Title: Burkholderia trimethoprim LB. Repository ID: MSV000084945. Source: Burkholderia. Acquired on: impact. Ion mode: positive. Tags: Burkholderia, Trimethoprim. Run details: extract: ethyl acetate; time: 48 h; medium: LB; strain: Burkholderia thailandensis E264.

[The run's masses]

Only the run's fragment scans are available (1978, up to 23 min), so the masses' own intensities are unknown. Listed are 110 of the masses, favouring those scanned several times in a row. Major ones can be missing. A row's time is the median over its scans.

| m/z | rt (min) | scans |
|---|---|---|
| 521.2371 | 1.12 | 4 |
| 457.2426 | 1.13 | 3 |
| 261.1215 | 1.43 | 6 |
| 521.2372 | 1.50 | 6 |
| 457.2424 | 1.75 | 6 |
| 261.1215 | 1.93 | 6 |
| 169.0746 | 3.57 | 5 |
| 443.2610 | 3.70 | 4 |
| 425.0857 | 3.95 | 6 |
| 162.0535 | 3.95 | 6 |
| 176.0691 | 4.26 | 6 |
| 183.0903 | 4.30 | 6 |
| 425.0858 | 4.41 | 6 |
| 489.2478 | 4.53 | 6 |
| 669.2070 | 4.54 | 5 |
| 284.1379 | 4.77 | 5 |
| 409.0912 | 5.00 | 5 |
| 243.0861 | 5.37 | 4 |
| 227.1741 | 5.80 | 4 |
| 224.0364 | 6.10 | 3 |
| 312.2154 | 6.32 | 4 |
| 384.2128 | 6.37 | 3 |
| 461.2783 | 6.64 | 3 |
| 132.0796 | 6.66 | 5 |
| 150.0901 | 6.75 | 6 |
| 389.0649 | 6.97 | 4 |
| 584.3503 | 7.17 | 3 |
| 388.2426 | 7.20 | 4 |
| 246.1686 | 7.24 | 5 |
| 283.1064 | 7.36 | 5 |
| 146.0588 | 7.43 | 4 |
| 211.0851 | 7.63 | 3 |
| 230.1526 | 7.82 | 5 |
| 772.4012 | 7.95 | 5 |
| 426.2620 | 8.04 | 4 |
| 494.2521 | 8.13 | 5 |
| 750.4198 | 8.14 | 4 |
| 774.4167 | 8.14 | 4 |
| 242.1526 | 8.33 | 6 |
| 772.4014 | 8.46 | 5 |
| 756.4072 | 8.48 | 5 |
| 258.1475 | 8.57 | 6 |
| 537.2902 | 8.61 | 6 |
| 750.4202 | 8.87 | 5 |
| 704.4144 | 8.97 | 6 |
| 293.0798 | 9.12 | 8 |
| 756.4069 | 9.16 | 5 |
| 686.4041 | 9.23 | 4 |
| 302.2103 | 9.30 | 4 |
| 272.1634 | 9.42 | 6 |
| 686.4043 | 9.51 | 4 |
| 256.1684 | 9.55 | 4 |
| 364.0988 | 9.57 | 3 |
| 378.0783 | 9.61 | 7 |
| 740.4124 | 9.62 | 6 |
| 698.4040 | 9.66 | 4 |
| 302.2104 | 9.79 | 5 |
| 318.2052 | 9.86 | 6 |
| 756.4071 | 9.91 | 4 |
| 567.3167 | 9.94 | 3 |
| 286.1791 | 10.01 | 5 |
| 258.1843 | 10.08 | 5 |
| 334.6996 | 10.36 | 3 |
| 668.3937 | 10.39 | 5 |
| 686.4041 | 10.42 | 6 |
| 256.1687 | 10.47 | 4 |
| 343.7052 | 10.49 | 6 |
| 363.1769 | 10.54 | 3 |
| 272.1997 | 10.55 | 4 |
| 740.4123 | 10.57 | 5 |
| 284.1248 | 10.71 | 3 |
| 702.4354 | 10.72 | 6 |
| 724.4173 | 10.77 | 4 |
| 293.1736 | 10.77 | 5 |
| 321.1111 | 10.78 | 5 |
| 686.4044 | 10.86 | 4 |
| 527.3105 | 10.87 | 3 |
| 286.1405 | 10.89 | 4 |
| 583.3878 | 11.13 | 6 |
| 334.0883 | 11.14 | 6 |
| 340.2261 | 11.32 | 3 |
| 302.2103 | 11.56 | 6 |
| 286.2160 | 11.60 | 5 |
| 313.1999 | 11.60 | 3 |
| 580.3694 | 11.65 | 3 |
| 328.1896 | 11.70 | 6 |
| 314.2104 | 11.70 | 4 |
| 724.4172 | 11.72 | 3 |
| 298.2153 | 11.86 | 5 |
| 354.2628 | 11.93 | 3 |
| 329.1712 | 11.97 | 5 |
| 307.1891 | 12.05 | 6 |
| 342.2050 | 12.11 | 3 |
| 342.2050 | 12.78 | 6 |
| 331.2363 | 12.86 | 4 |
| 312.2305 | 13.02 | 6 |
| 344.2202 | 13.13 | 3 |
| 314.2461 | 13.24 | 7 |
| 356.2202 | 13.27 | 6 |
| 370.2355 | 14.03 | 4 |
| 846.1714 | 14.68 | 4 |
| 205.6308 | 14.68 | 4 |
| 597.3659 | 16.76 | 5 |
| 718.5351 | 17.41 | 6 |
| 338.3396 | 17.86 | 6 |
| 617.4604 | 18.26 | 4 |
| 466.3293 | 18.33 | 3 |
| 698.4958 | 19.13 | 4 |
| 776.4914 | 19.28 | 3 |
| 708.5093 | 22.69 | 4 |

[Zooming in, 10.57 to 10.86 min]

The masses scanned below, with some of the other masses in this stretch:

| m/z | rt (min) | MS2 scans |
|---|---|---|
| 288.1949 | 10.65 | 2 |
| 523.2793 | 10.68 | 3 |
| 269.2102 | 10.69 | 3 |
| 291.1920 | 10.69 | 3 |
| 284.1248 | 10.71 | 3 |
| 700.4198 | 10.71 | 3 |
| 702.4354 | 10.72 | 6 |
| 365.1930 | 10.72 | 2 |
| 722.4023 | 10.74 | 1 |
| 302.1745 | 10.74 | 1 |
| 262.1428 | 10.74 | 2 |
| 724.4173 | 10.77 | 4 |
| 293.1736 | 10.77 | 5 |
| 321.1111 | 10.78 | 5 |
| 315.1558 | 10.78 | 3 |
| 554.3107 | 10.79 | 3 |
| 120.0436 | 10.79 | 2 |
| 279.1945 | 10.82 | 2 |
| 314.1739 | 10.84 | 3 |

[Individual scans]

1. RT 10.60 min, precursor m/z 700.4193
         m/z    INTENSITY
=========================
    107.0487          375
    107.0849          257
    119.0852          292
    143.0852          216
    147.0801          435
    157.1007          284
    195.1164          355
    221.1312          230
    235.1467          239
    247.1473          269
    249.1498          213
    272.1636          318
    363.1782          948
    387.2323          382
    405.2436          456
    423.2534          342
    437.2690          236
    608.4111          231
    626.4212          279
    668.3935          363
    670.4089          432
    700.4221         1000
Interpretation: Candidate ion formulas, none certain: C43H58NO7+, score 0.44. Precursor loses CH2O to 670.4089, CH4O to 668.3935, C2H2O3 to 626.4212. By mass alone: 157.1007 C12H13+, 143.0852 C11H11+, 119.0852 C9H11+, 107.0849 C8H11+.

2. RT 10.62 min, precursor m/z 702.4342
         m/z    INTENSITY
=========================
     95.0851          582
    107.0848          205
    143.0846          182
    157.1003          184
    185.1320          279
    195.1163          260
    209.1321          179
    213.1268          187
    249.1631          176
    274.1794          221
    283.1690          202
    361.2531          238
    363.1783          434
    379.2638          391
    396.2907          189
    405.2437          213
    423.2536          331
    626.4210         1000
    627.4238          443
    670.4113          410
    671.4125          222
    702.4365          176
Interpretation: Candidate ion formulas, none certain: C43H60NO7+, score 0.10. Precursor loses CH4O to 670.4113. By mass alone: 157.1003 C12H13+, 143.0846 C11H11+, 107.0848 C8H11+, 95.0851 C7H11+.

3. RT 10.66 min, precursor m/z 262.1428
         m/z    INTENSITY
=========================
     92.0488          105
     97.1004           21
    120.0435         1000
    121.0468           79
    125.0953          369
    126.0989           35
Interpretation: Likely formula C15H19NO3 ([M+H]+, ion C15H20NO3+).
Annotated peaks: 125.0953 C8H13O+ | 120.0435 C7H6NO+ | 92.0488 C6H6N+

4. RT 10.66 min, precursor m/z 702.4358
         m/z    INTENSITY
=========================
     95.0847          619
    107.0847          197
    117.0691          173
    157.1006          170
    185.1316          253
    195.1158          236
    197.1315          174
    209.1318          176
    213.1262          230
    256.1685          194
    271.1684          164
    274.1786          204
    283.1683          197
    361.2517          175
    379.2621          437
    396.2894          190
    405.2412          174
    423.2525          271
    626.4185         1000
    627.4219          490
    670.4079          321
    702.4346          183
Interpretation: Precursor loses CH4O to 670.4079. By mass alone: 157.1006 C12H13+, 117.0691 C9H9+, 107.0847 C8H11+, 95.0847 C7H11+.

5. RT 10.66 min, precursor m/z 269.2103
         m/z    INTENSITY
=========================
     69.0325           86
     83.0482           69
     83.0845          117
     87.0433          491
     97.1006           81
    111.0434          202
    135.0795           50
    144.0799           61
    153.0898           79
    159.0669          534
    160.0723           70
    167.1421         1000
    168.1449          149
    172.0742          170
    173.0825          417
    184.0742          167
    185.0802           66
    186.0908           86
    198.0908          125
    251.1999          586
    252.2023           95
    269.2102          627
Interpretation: Ion formula probably C16H29O3+. The call may need more than this one scan.
Annotated peaks: 269.2102 precursor | 251.1999 C16H27O2+ | 167.1421 C11H19O+ | 153.0898 C9H13O2+ | 135.0795 C9H11O+ | 111.0434 C6H7O2+ | 97.1006 C7H13+ | 87.0433 C4H7O2+ | 83.0845 C6H11+ | 83.0482 C5H7O+ | 69.0325 C4H5O+

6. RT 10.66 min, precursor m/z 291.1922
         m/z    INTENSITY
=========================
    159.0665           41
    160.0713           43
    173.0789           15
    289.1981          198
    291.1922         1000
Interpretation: Ion formula probably C16H28NaO3+. This ion alone may not settle the call.

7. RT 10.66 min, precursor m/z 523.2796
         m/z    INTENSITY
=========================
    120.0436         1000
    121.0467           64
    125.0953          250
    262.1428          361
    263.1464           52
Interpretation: Appears at about the same time as scan 3, and together they fit one molecule, C15H19NO3, as [M+H]+ there and [2M+H]+ here. So this ion is probably C30H39N2O6+.
Annotated peaks: 262.1428 C15H20NO3+ | 125.0953 C8H13O+ | 120.0436 C7H6NO+

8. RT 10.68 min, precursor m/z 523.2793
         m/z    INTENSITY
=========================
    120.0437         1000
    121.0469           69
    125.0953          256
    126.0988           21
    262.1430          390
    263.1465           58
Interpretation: Comes out with scan 3, and together they fit one molecule, C15H19NO3, as [M+H]+ there and [2M+H]+ here. That would make the ion C30H39N2O6+.
Annotated peaks: 262.1430 C15H20NO3+ | 125.0953 C8H13O+ | 120.0437 C7H6NO+

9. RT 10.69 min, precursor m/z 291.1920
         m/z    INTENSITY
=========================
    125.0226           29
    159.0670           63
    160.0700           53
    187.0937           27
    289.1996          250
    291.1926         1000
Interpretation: Ion formula probably C16H28NaO3+. This ion alone may not settle the call.

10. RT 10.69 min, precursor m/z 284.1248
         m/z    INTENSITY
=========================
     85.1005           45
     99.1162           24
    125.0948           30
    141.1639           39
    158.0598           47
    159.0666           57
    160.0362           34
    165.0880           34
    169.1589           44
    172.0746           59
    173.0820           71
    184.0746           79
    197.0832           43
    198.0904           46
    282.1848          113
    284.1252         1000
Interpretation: Comes out with scan 3, and the two masses fit one molecule, C15H19NO3, as [M+H]+ there and [M+Na]+ here. Going by this scan only: By mass alone: 99.1162 C7H15+, 85.1005 C6H13+.

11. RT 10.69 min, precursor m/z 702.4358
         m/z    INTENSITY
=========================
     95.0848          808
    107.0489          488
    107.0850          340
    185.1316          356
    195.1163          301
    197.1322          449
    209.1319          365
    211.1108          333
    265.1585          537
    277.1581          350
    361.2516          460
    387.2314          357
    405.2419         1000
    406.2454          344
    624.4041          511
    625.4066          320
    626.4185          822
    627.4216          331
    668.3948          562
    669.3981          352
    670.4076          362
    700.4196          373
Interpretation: Precursor loses CH4O to 670.4076. By mass alone: 107.0850 C8H11+, 95.0848 C7H11+.

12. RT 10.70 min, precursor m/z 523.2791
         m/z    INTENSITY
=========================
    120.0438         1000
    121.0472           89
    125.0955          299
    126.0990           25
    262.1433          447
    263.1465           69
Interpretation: Appears at about the same time as scan 3, and together they fit one molecule, C15H19NO3, as [M+H]+ there and [2M+H]+ here. That would make the ion C30H39N2O6+.
Annotated peaks: 262.1433 C15H20NO3+ | 125.0955 C8H13O+ | 120.0438 C7H6NO+

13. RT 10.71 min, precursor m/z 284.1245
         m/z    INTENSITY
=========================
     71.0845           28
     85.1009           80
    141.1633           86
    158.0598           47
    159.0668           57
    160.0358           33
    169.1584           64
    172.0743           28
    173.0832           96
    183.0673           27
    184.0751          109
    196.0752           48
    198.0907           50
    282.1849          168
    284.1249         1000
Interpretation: Appears at about the same time as scan 3, and together they fit one molecule, C15H19NO3, as [M+H]+ there and [M+Na]+ here. From this scan alone: By mass alone: 85.1009 C6H13+, 71.0845 C5H11+.

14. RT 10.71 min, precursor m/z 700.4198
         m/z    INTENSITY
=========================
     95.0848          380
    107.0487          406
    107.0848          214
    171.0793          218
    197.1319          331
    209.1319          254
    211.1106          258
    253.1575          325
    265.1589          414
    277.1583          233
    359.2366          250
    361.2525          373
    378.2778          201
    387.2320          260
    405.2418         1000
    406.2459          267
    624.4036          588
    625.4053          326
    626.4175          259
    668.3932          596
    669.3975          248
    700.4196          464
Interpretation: Precursor loses CH4O to 668.3932, C2H2O3 to 626.4175. By mass alone: 107.0848 C8H11+, 95.0848 C7H11+.

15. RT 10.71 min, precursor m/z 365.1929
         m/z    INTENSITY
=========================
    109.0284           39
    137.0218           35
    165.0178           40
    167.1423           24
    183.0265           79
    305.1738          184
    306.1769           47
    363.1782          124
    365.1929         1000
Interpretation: Likely formula C20H28O6 ([M+H]+, ion C20H29O6+).
Annotated peaks: 365.1929 precursor | 305.1738 C18H25O4+ | 183.0265 C8H7O5+ | 167.1423 C11H19O+ | 165.0178 C8H5O4+ | 137.0218 C7H5O3+ | 109.0284 C6H5O2+

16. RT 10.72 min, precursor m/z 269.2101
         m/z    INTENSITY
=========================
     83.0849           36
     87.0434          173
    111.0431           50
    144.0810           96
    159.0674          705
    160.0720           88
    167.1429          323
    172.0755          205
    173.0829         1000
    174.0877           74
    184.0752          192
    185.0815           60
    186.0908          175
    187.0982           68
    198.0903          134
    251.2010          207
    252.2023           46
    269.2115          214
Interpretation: Ion formula probably C16H29O3+. This ion alone may not settle the call. Much of the strong signal is not assigned to this ion.

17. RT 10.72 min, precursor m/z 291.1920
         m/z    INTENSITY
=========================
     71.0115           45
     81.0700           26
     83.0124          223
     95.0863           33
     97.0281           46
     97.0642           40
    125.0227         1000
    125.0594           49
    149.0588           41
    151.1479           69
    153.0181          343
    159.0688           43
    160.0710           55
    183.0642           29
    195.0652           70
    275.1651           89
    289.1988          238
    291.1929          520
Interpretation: Ion formula probably C16H28NaO3+. This ion alone may not settle the call.

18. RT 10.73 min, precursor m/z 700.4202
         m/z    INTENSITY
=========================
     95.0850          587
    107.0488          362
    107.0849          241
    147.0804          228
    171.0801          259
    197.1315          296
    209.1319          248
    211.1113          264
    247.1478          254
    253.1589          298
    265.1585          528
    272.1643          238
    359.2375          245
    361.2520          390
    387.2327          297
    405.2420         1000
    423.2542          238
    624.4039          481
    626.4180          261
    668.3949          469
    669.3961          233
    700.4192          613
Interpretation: Precursor loses CH4O to 668.3949, C2H2O3 to 626.4180. By mass alone: 107.0849 C8H11+, 95.0850 C7H11+.

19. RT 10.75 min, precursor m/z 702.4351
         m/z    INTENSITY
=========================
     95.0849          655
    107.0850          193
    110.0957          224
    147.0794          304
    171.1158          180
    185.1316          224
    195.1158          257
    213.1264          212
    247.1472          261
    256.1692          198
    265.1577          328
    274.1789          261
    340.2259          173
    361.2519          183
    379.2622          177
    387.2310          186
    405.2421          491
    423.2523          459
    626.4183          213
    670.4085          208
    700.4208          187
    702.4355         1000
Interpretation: Precursor loses CH4O to 670.4085. By mass alone: 171.1158 C13H15+, 110.0957 C7H12N+, 107.0850 C8H11+, 95.0849 C7H11+.

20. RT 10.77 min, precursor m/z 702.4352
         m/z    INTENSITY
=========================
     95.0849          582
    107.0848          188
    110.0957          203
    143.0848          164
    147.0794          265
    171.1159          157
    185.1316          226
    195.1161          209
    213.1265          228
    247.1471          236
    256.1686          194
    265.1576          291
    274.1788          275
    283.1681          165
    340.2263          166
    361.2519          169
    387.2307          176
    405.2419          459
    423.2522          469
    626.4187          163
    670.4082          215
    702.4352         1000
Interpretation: Precursor loses CH4O to 670.4082. By mass alone: 171.1159 C13H15+, 143.0848 C11H11+, 110.0957 C7H12N+, 107.0848 C8H11+, 95.0849 C7H11+.

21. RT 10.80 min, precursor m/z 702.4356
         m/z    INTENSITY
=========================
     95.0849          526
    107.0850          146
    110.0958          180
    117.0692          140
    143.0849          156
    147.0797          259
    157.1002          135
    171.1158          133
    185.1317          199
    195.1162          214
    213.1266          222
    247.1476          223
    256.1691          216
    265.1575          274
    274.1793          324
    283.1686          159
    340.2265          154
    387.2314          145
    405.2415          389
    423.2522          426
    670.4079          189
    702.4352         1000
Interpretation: Precursor loses CH4O to 670.4079. By mass alone: 171.1158 C13H15+, 157.1002 C12H13+, 143.0849 C11H11+, 117.0692 C9H9+, 110.0958 C7H12N+, 107.0850 C8H11+, 95.0849 C7H11+.

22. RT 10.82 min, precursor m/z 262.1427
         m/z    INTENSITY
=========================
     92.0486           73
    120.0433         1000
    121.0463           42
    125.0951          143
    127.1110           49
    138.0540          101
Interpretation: Likely formula C15H19NO3 ([M+H]+, ion C15H20NO3+). Likely class: Benzene and substituted derivatives.
Annotated peaks: 138.0540 C7H8NO2+ | 127.1110 C8H15O+ | 125.0951 C8H13O+ | 120.0433 C7H6NO+ | 92.0486 C6H6N+

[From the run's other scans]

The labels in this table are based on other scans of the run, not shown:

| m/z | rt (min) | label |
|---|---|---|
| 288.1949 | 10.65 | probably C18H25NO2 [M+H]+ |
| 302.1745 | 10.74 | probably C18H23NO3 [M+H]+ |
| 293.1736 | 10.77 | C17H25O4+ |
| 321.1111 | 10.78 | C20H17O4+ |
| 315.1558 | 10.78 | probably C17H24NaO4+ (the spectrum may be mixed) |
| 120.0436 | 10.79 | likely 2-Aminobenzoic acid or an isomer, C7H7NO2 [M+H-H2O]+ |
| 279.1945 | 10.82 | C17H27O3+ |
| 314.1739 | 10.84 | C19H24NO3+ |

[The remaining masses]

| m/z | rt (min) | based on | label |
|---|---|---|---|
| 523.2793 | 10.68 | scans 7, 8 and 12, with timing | probably [2M+H]+ of the molecule that gives 262.1428 (C15H19NO3) |
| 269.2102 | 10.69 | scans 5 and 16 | tentatively C16H29O3+ |
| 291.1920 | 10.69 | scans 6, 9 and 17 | tentatively C16H28NaO3+ |
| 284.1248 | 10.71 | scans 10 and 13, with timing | probably [M+Na]+ of the molecule that gives 262.1428 (C15H19NO3) |
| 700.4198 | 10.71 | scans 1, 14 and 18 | unassigned |
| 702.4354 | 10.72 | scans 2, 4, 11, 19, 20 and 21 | unassigned |
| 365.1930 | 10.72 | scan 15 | probably C20H28O6 [M+H]+ |
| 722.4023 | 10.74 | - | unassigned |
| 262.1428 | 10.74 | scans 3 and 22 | probably C15H19NO3 [M+H]+ |
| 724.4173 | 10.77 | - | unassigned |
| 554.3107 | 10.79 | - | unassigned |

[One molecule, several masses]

- At 10.74 min, 3 masses probably come from one molecule, C15H19NO3: 262.1428 [M+H]+, 284.1248 [M+Na]+ and 523.2793 [2M+H]+.